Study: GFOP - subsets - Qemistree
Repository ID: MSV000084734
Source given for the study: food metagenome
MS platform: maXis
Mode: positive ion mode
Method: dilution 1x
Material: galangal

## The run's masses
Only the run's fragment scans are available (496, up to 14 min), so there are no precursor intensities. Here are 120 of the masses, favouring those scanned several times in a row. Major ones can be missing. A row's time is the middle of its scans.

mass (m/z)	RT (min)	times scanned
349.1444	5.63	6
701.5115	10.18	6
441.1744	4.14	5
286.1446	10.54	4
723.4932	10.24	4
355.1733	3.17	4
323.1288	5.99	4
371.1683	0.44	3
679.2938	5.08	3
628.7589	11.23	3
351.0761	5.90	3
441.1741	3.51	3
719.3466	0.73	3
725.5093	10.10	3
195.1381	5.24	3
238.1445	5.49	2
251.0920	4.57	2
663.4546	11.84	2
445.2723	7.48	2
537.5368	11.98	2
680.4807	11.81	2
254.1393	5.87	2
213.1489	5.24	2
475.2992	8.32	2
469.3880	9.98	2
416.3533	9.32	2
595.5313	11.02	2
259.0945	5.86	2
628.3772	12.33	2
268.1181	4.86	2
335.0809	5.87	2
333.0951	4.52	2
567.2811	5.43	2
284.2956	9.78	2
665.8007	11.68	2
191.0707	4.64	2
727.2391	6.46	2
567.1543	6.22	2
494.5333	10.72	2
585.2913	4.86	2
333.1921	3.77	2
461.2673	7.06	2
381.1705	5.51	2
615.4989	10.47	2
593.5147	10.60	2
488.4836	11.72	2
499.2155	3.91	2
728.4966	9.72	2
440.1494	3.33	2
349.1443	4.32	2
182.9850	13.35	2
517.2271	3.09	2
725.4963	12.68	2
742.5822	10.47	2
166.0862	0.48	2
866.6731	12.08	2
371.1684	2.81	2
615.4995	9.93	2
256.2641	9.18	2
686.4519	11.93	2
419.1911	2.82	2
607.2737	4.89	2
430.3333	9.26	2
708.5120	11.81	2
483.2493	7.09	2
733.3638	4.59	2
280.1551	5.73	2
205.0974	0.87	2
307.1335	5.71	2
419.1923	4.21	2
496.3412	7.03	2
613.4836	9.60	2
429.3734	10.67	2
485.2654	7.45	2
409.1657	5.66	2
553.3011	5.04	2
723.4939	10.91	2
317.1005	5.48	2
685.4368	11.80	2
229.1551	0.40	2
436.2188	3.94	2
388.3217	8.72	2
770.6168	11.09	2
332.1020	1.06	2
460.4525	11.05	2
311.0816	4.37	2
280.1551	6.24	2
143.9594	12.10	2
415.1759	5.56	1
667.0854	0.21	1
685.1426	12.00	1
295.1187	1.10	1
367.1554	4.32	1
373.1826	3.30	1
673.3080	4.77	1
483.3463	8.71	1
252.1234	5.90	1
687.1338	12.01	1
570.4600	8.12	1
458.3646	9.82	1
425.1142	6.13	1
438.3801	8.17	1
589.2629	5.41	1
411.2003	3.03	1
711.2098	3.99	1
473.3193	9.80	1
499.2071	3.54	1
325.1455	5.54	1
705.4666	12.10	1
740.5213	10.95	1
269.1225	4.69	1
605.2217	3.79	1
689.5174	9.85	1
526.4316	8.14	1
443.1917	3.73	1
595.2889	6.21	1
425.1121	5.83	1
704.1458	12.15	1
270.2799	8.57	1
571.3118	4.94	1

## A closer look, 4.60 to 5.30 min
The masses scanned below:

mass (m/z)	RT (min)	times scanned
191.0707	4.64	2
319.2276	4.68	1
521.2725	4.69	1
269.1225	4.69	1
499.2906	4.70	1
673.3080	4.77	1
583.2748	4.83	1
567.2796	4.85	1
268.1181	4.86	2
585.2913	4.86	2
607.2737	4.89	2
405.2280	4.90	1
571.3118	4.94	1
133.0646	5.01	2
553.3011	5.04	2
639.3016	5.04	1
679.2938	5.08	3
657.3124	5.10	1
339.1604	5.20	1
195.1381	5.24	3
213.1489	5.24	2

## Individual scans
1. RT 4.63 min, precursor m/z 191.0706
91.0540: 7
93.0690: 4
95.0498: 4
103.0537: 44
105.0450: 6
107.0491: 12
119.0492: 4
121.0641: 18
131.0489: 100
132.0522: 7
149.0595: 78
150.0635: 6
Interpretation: Level 3: related to the [M+H-H2O]+ ion of Tropic acid, O=C(O)C(CO)c1ccccc1, with +C2H2O (+42.0106 Da). That gives C11H11O3+. Probably an acetyl group added; the site is not known. The formula is firmer than the structure.
Fragment ions:
- 91.0540 = C7H7+
- 103.0537 = C8H7+ loss of C3H4O3
- 107.0491 = C7H7O+ loss of C4H4O2
- 119.0492 = C8H7O+ loss of C3H4O2
- 121.0641 = C8H9O+ loss of C3H2O2
- 131.0489 = C9H7O+ loss of C2H4O2
- 149.0595 = C9H9O2+ loss of C2H2O

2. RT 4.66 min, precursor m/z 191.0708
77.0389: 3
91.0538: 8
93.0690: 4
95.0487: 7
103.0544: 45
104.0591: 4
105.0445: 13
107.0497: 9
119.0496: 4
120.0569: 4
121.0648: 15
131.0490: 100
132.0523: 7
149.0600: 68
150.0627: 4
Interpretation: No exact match. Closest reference: Tropic acid, O=C(O)C(CO)c1ccccc1 ([M+H-H2O]+ 149.0597), shifted by +42.0106 (+C2H2O). Ion formula C11H11O3+. Treat the relationship as a lead only.
Fragment ions:
- 77.0389 = C6H5+
- 91.0538 = C7H7+
- 103.0544 = C8H7+ loss of C3H4O3
- 107.0497 = C7H7O+ loss of C4H4O2
- 119.0496 = C8H7O+ loss of C3H4O2
- 121.0648 = C8H9O+ loss of C3H2O2
- 131.0490 = C9H7O+ loss of C2H4O2
- 149.0600 = C9H9O2+ loss of C2H2O

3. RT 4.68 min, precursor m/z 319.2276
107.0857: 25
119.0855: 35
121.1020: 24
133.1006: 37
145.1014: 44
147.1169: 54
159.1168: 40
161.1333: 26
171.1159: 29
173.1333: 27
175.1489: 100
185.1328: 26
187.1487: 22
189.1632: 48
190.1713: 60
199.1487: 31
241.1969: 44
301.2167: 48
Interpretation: The ion is C20H31O3+.
Fragment ions:
- 107.0857 = C8H11+
- 119.0855 = C9H11+
- 133.1006 = C10H13+
- 145.1014 = C11H13+
- 147.1169 = C11H15+
- 159.1168 = C12H15+
- 171.1159 = C13H15+
- 185.1328 = C14H17+
- 187.1487 = C14H19+
- 189.1632 = C14H21+
- 190.1713 = C14H22+•
- 199.1487 = C15H19+
- 301.2167 = C20H29O2+ loss of H2O

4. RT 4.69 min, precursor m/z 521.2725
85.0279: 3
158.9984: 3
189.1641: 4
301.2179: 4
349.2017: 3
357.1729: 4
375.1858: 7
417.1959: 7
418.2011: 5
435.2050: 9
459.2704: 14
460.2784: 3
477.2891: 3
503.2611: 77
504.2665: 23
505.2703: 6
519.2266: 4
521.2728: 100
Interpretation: C26H42NaO9+; most likely C26H42O9 as [M+Na]+. No structure assigned.
Fragment ions:
- 189.1641 = C14H21+
- 459.2704 = C25H40NaO6+ loss of CH2O3
- 503.2611 = C26H40NaO8+ loss of H2O
- 521.2728 = C26H42NaO9+ precursor

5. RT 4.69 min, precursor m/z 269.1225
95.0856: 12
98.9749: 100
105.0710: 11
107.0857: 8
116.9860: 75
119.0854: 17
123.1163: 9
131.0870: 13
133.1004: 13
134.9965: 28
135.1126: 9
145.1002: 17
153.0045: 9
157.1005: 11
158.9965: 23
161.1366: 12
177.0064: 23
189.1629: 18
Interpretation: By mass alone: 135.1126 C5H15N2O2+, 107.0857 C8H11+, 95.0856 C7H11+. Formula: undetermined. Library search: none.

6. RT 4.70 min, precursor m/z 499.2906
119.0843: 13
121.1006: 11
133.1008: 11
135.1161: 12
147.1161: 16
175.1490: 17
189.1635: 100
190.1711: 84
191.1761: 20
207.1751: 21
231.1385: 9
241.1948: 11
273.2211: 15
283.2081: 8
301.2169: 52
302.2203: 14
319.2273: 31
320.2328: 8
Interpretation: Elutes with scan 4, and the two masses fit one molecule, C26H42O9, as [M+Na]+ there and [M+H]+ here. From this scan alone: By mass alone: 147.1161 C11H15+, 135.1161 C10H15+, 133.1008 C10H13+, 121.1006 C9H13+. Formula: undetermined. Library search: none.

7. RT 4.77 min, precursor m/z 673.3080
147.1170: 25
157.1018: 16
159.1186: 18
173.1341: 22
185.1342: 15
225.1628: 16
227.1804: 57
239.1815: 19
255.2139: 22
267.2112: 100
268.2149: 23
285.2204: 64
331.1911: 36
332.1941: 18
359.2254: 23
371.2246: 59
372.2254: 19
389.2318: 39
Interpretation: By mass alone: 147.1170 C11H15+. Formula: undetermined. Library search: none.

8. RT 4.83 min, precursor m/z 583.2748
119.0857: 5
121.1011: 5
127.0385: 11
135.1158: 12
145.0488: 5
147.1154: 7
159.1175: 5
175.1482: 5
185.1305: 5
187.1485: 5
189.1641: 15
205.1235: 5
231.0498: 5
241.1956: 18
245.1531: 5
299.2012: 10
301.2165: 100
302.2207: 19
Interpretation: Ion formula probably C29H43O12+.
Fragment ions:
- 119.0857 = C9H11+
- 121.1011 = C9H13+
- 127.0385 = C6H7O3+
- 135.1158 = C10H15+
- 145.0488 = C6H9O4+
- 159.1175 = C12H15+
- 175.1482 = C13H19+
- 187.1485 = C14H19+
- 189.1641 = C14H21+
- 231.0498 = C9H11O7+
- 241.1956 = C18H25+
- 245.1531 = C16H21O2+
- 299.2012 = C20H27O2+
- 301.2165 = C20H29O2+

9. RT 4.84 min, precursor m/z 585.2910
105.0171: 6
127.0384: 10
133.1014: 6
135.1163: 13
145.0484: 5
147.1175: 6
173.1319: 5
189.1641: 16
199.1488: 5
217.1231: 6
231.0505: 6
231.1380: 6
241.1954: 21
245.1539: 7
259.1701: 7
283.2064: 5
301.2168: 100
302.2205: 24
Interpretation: Ion formula probably C29H45O12+.
Fragment ions:
- 105.0171 = C3H5O4+
- 127.0384 = C6H7O3+
- 133.1014 = C10H13+
- 135.1163 = C10H15+
- 145.0484 = C6H9O4+
- 147.1175 = C11H15+
- 173.1319 = C13H17+
- 189.1641 = C14H21+
- 199.1488 = C15H19+
- 231.0505 = C9H11O7+
- 231.1380 = C15H19O2+
- 241.1954 = C18H25+
- 245.1539 = C16H21O2+
- 301.2168 = C20H29O2+

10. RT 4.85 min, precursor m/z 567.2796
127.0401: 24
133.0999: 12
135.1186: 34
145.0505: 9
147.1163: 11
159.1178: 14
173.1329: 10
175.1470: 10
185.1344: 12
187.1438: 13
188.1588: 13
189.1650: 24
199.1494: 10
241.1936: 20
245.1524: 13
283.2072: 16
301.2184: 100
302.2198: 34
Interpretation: Ion formula probably C29H43O11+.

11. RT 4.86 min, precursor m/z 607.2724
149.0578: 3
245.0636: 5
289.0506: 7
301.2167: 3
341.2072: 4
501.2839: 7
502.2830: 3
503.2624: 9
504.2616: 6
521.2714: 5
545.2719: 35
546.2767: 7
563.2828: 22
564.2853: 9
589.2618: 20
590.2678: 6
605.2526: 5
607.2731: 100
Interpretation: C29H44NaO12+; most likely C29H44O12 as [M+Na]+. No structure assigned.
Fragment ions:
- 149.0578 = C7H10NaO2+
- 245.0636 = C8H14NaO7+
- 301.2167 = C20H29O2+
- 341.2072 = C20H30NaO3+
- 521.2714 = C26H42NaO9+ loss of C3H2O3
- 545.2719 = C28H42NaO9+ loss of CH2O3
- 563.2828 = C28H44NaO10+ loss of CO2
- 589.2618 = C29H42NaO11+ loss of H2O
- 607.2731 = C29H44NaO12+ precursor

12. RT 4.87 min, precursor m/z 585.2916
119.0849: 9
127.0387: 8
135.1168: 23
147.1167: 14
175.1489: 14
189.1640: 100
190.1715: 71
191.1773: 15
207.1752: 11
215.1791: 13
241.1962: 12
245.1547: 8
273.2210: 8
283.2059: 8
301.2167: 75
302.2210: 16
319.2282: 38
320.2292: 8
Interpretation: Comes out with scan 11, and together they fit one molecule, C29H44O12, as [M+Na]+ there and [M+H]+ here. The ion is then C29H45O12+.
Fragment ions:
- 119.0849 = C9H11+
- 127.0387 = C6H7O3+
- 135.1168 = C10H15+
- 147.1167 = C11H15+
- 189.1640 = C14H21+
- 190.1715 = C14H22+•
- 215.1791 = C16H23+
- 273.2210 = C19H29O+
- 283.2059 = C20H27O+
- 301.2167 = C20H29O2+

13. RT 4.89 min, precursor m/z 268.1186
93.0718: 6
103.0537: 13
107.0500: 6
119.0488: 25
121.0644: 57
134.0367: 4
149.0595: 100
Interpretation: The ion is C13H18NO5+.
Fragment ions:
- 103.0537 = C8H7+
- 119.0488 = C8H7O+
- 121.0644 = C8H9O+
- 149.0595 = C9H9O2+

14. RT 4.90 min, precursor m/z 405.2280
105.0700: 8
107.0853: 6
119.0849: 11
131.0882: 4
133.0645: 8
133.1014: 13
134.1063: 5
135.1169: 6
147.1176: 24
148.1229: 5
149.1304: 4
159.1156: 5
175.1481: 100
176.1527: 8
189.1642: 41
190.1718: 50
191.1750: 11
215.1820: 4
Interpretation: The ion is C23H33O6+.
Fragment ions:
- 105.0700 = C8H9+
- 107.0853 = C8H11+
- 119.0849 = C9H11+
- 133.0645 = C9H9O+
- 133.1014 = C10H13+
- 135.1169 = C10H15+
- 159.1156 = C12H15+
- 175.1481 = C13H19+
- 189.1642 = C14H21+
- 190.1718 = C14H22+•
Ranked candidates for C23H32O6 [M+H]+:
- C=C1CCCC23OC4=C(CC2(C)C(C)CCC13C)C(=O)OC4(CC(=O)OC)OC: 0.22
- C=C1CCCC2C1(C)CCC1(C)OC3=C(CC21C)C(=O)OC3(CC(=O)OC)OC: 0.14
- other: 0.64

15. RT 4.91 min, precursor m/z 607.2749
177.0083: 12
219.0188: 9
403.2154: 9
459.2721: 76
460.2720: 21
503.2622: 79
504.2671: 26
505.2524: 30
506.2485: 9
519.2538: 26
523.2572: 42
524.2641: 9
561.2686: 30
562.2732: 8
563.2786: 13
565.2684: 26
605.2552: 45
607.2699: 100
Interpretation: The ion is C29H44NaO12+. A better scan would help confirm this.

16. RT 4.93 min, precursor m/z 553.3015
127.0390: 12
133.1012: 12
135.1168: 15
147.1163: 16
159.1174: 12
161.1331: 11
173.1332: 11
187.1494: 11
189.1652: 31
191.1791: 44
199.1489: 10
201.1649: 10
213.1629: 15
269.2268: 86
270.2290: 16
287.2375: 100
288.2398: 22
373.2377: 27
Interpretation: The ion is C29H45O10+.
Fragment ions:
- 127.0390 = C6H7O3+
- 133.1012 = C10H13+
- 135.1168 = C10H15+
- 147.1163 = C11H15+
- 159.1174 = C12H15+
- 161.1331 = C12H17+
- 191.1791 = C14H23+
- 213.1629 = C16H21+
- 269.2268 = C20H29+
- 287.2375 = C20H31O+
- 373.2377 = C23H33O4+

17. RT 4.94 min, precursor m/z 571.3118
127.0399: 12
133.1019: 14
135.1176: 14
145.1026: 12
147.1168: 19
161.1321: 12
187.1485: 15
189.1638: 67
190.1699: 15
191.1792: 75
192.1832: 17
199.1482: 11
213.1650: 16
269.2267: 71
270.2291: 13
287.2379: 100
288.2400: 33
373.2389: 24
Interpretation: The ion is C29H47O11+. Likely class: Prenol lipids.
Fragment ions:
- 133.1019 = C10H13+
- 135.1176 = C10H15+
- 147.1168 = C11H15+
- 161.1321 = C12H17+
- 187.1485 = C14H19+
- 189.1638 = C14H21+
- 191.1792 = C14H23+
- 199.1482 = C15H19+
- 269.2267 = C20H29+

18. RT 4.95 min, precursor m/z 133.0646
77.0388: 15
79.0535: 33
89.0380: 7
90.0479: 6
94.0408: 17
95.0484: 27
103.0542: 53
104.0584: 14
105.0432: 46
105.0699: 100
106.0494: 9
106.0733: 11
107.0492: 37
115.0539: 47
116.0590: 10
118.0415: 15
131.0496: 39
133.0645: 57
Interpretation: The ion is C9H9O+.
Fragment ions:
- 77.0388 = C6H5+ loss of C3H4O
- 79.0535 = C6H7+ loss of C3H2O
- 89.0380 = C7H5+ loss of C2H4O
- 94.0408 = C6H6O+•
- 95.0484 = C6H7O+ loss of C3H2
- 103.0542 = C8H7+ loss of CH2O
- 105.0699 = C8H9+ loss of CO
- 107.0492 = C7H7O+ loss of C2H2
- 115.0539 = C9H7+ loss of H2O
- 118.0415 = C8H6O+•
- 133.0645 = C9H9O+ precursor

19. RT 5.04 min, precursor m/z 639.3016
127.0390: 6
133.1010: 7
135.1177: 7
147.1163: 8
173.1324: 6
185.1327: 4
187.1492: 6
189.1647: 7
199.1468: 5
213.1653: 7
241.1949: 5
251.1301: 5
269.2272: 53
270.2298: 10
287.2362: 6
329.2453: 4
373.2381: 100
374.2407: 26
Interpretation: C32H47O13+; most likely C32H46O13 as [M+H]+. No structure assigned.
Fragment ions:
- 127.0390 = C6H7O3+
- 133.1010 = C10H13+
- 147.1163 = C11H15+
- 173.1324 = C13H17+
- 185.1327 = C14H17+
- 241.1949 = C18H25+
- 287.2362 = C20H31O+
- 373.2381 = C23H33O4+

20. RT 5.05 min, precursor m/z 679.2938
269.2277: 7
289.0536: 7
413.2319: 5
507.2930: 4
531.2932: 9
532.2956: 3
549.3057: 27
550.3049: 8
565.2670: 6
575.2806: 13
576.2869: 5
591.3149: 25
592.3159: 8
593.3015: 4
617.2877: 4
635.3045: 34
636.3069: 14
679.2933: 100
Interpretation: Ion formula probably C32H48NaO14+.
Fragment ions:
- 289.0536 = C9H14NaO9+
- 413.2319 = C25H33O5+
- 549.3057 = C30H45O9+
- 575.2806 = C29H44NaO10+
- 635.3045 = C31H48NaO12+ loss of CO2
- 679.2933 = C32H48NaO14+ precursor

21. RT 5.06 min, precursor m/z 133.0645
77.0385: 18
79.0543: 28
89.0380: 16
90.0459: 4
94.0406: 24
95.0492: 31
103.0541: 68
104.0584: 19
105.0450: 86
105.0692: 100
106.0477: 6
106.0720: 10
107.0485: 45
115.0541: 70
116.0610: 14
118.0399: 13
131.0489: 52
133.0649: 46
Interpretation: The ion is C9H9O+.
Fragment ions:
- 77.0385 = C6H5+ loss of C3H4O
- 79.0543 = C6H7+ loss of C3H2O
- 89.0380 = C7H5+ loss of C2H4O
- 94.0406 = C6H6O+•
- 95.0492 = C6H7O+ loss of C3H2
- 103.0541 = C8H7+ loss of CH2O
- 105.0692 = C8H9+ loss of CO
- 107.0485 = C7H7O+ loss of C2H2
- 115.0541 = C9H7+ loss of H2O
- 116.0610 = C9H8+•
- 133.0649 = C9H9O+ precursor
Ranked candidates for C9H8O [M+H]+:
- 2H-1-Benzopyran, C1=Cc2ccccc2OC1: 0.17
- 4-prop-2-ynylphenol, C#CCc1ccc(O)cc1: 0.08
- other: 0.75

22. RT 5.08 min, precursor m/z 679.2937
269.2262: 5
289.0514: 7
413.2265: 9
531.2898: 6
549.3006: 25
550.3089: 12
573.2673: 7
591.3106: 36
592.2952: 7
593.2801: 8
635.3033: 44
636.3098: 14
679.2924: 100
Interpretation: The ion is C32H48NaO14+. A better scan would help confirm this.

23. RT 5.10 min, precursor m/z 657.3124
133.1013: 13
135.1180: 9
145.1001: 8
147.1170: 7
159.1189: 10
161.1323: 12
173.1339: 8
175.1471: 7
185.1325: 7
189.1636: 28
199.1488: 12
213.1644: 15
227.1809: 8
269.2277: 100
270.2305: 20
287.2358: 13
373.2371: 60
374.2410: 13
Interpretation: C32H49O14+; most likely C32H48O14 as [M+H]+. No structure assigned.

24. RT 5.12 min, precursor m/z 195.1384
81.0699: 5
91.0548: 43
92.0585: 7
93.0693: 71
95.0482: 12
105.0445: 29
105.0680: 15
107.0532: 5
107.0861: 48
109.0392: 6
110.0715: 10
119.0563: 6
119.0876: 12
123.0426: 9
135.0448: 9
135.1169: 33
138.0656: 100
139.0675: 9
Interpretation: The ion is C12H19O2+. A better scan would help confirm this.
Fragment ions:
- 81.0699 = C6H9+
- 91.0548 = C7H7+
- 93.0693 = C7H9+
- 95.0482 = C6H7O+
- 107.0861 = C8H11+ loss of C4H8O2
- 135.1169 = C10H15+ loss of C2H4O2
Ranked candidates for C12H20O3 [M+H-H2O]+:
- CC(=O)OC1CC(C(C)(C)O)CC=C1C: 0.17
- (2-hydroxy-2-methyl-5-prop-1-en-2-ylcyclohexyl) acetate, C=C(C)C1CCC(C)(O)C(OC(C)=O)C1: 0.12
- other: 0.71

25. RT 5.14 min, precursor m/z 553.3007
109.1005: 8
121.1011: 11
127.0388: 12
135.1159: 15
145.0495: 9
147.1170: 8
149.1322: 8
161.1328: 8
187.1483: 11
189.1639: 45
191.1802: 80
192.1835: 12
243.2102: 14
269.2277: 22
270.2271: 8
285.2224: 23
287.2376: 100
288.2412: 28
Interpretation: The ion is C29H45O10+.

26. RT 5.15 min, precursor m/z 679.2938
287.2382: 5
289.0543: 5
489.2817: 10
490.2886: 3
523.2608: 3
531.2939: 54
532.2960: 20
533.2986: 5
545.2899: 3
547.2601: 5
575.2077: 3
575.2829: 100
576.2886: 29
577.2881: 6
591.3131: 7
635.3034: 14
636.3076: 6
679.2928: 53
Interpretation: Comes out with scan 23, and the two masses fit one molecule, C32H48O14, as [M+H]+ there and [M+Na]+ here. The ion is then C32H48NaO14+.
Fragment ions:
- 289.0543 = C11H13O9+
- 489.2817 = C26H42NaO7+
- 635.3034 = C31H48NaO12+ loss of CO2
- 679.2928 = C32H48NaO14+ precursor

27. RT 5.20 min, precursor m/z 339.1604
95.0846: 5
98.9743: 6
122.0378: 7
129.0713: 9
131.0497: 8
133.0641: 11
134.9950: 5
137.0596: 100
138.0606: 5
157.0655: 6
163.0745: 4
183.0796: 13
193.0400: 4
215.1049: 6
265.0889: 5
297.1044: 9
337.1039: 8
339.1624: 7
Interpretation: Ion formula probably C21H23O4+.
Fragment ions:
- 95.0846 = C7H11+
- 131.0497 = C9H7O+
- 133.0641 = C9H9O+
- 137.0596 = C8H9O2+
- 157.0655 = C11H9O+
- 163.0745 = C10H11O2+
- 183.0796 = C13H11O+
- 339.1624 = C21H23O4+ precursor

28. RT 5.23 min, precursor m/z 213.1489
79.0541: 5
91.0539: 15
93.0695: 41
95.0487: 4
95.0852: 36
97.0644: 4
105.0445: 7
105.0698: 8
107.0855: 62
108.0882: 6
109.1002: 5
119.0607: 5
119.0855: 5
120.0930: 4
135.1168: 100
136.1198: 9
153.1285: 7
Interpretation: C12H21O3+; most likely C12H20O3 as [M+H]+. No structure assigned.
Fragment ions:
- 79.0541 = C6H7+
- 91.0539 = C7H7+
- 93.0695 = C7H9+
- 95.0487 = C6H7O+
- 95.0852 = C7H11+
- 105.0698 = C8H9+
- 107.0855 = C8H11+
- 109.1002 = C8H13+
- 119.0855 = C9H11+
- 135.1168 = C10H15+ loss of C2H6O3

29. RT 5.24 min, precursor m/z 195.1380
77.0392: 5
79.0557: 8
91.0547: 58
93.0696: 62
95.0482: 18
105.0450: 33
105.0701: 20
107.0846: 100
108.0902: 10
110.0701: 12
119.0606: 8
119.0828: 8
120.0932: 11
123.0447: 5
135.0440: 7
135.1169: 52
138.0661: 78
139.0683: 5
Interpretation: Comes out with scan 28, and the two masses fit one molecule, C12H20O3, as [M+H]+ there and [M+H-H2O]+ here. So this ion is probably C12H19O2+.
Fragment ions:
- 77.0392 = C6H5+
- 91.0547 = C7H7+
- 93.0696 = C7H9+
- 95.0482 = C6H7O+
- 105.0701 = C8H9+ loss of C4H10O2
- 107.0846 = C8H11+ loss of C4H8O2
- 120.0932 = C9H12+•
- 123.0447 = C7H7O2+ loss of C5H12
- 135.1169 = C10H15+ loss of C2H4O2
Ranked candidates for C12H18O2 [M+H]+:
- C=C(C)C1CC=C(C)C(OC(C)=O)C1: 0.11
- Myrtenyl acetate, CC(=O)OCC1=CCC2CC1C2(C)C: 0.08
- other: 0.81

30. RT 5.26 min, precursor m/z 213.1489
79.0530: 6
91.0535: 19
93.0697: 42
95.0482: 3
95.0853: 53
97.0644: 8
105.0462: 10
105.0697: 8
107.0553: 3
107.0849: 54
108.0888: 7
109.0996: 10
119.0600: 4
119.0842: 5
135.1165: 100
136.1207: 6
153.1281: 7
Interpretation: C12H21O3+; most likely C12H20O3 as [M+H]+. No structure assigned.
Fragment ions:
- 91.0535 = C7H7+
- 93.0697 = C7H9+
- 95.0853 = C7H11+
- 97.0644 = C6H9O+
- 105.0697 = C8H9+
- 107.0849 = C8H11+
- 135.1165 = C10H15+ loss of C2H6O3
- 153.1281 = C10H17O+ loss of C2H4O2

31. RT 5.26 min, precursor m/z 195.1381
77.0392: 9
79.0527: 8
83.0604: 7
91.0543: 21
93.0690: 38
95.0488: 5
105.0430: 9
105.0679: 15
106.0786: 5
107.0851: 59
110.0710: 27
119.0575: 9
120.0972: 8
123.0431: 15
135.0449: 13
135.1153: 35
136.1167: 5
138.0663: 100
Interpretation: Comes out with scan 28, and the two masses fit one molecule, C12H20O3, as [M+H]+ there and [M+H-H2O]+ here. The ion is then C12H19O2+.

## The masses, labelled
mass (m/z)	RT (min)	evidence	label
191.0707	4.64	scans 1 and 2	C11H11O3+
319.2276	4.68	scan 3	C20H31O3+
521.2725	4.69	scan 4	probably C26H42O9 [M+Na]+
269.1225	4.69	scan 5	no label
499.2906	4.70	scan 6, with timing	probably [M+H]+ of the molecule that gives 521.2725 (C26H42O9)
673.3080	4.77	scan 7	no label
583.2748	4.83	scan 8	tentatively C29H43O12+
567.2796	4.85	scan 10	tentatively C29H43O11+
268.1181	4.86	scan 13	C13H18NO5+
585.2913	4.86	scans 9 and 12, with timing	probably [M+H]+ of the molecule that gives 607.2737 (C29H44O12)
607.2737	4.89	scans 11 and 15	probably C29H44O12 [M+Na]+
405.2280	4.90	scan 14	C23H33O6+
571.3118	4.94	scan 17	C29H47O11+
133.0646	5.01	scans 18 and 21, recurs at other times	C9H9O+ (perhaps background, or a peak's tail)
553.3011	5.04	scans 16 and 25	C29H45O10+
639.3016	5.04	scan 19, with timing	probably [M+H-H2O]+ of the molecule that gives 657.3124 (C32H48O14)
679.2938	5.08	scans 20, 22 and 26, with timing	probably [M+Na]+ of the molecule that gives 657.3124 (C32H48O14)
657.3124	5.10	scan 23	probably C32H48O14 [M+H]+
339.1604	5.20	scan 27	tentatively C21H23O4+
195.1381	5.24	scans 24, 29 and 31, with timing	probably [M+H-H2O]+ of the molecule that gives 213.1489 (C12H20O3)
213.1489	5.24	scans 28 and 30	probably C12H20O3 [M+H]+

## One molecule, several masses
- At 4.69 min, 2 masses probably come from one molecule, C26H42O9: 521.2725 [M+Na]+ and 499.2906 [M+H]+.
- At 4.89 min, 2 masses probably come from one molecule, C29H44O12: 607.2737 [M+Na]+ and 585.2913 [M+H]+.
- At 5.10 min, 3 masses probably come from one molecule, C32H48O14: 657.3124 [M+H]+, 679.2938 [M+Na]+ and 639.3016 [M+H-H2O]+.
- At 5.24 min, 2 masses probably come from one molecule, C12H20O3: 213.1489 [M+H]+ and 195.1381 [M+H-H2O]+.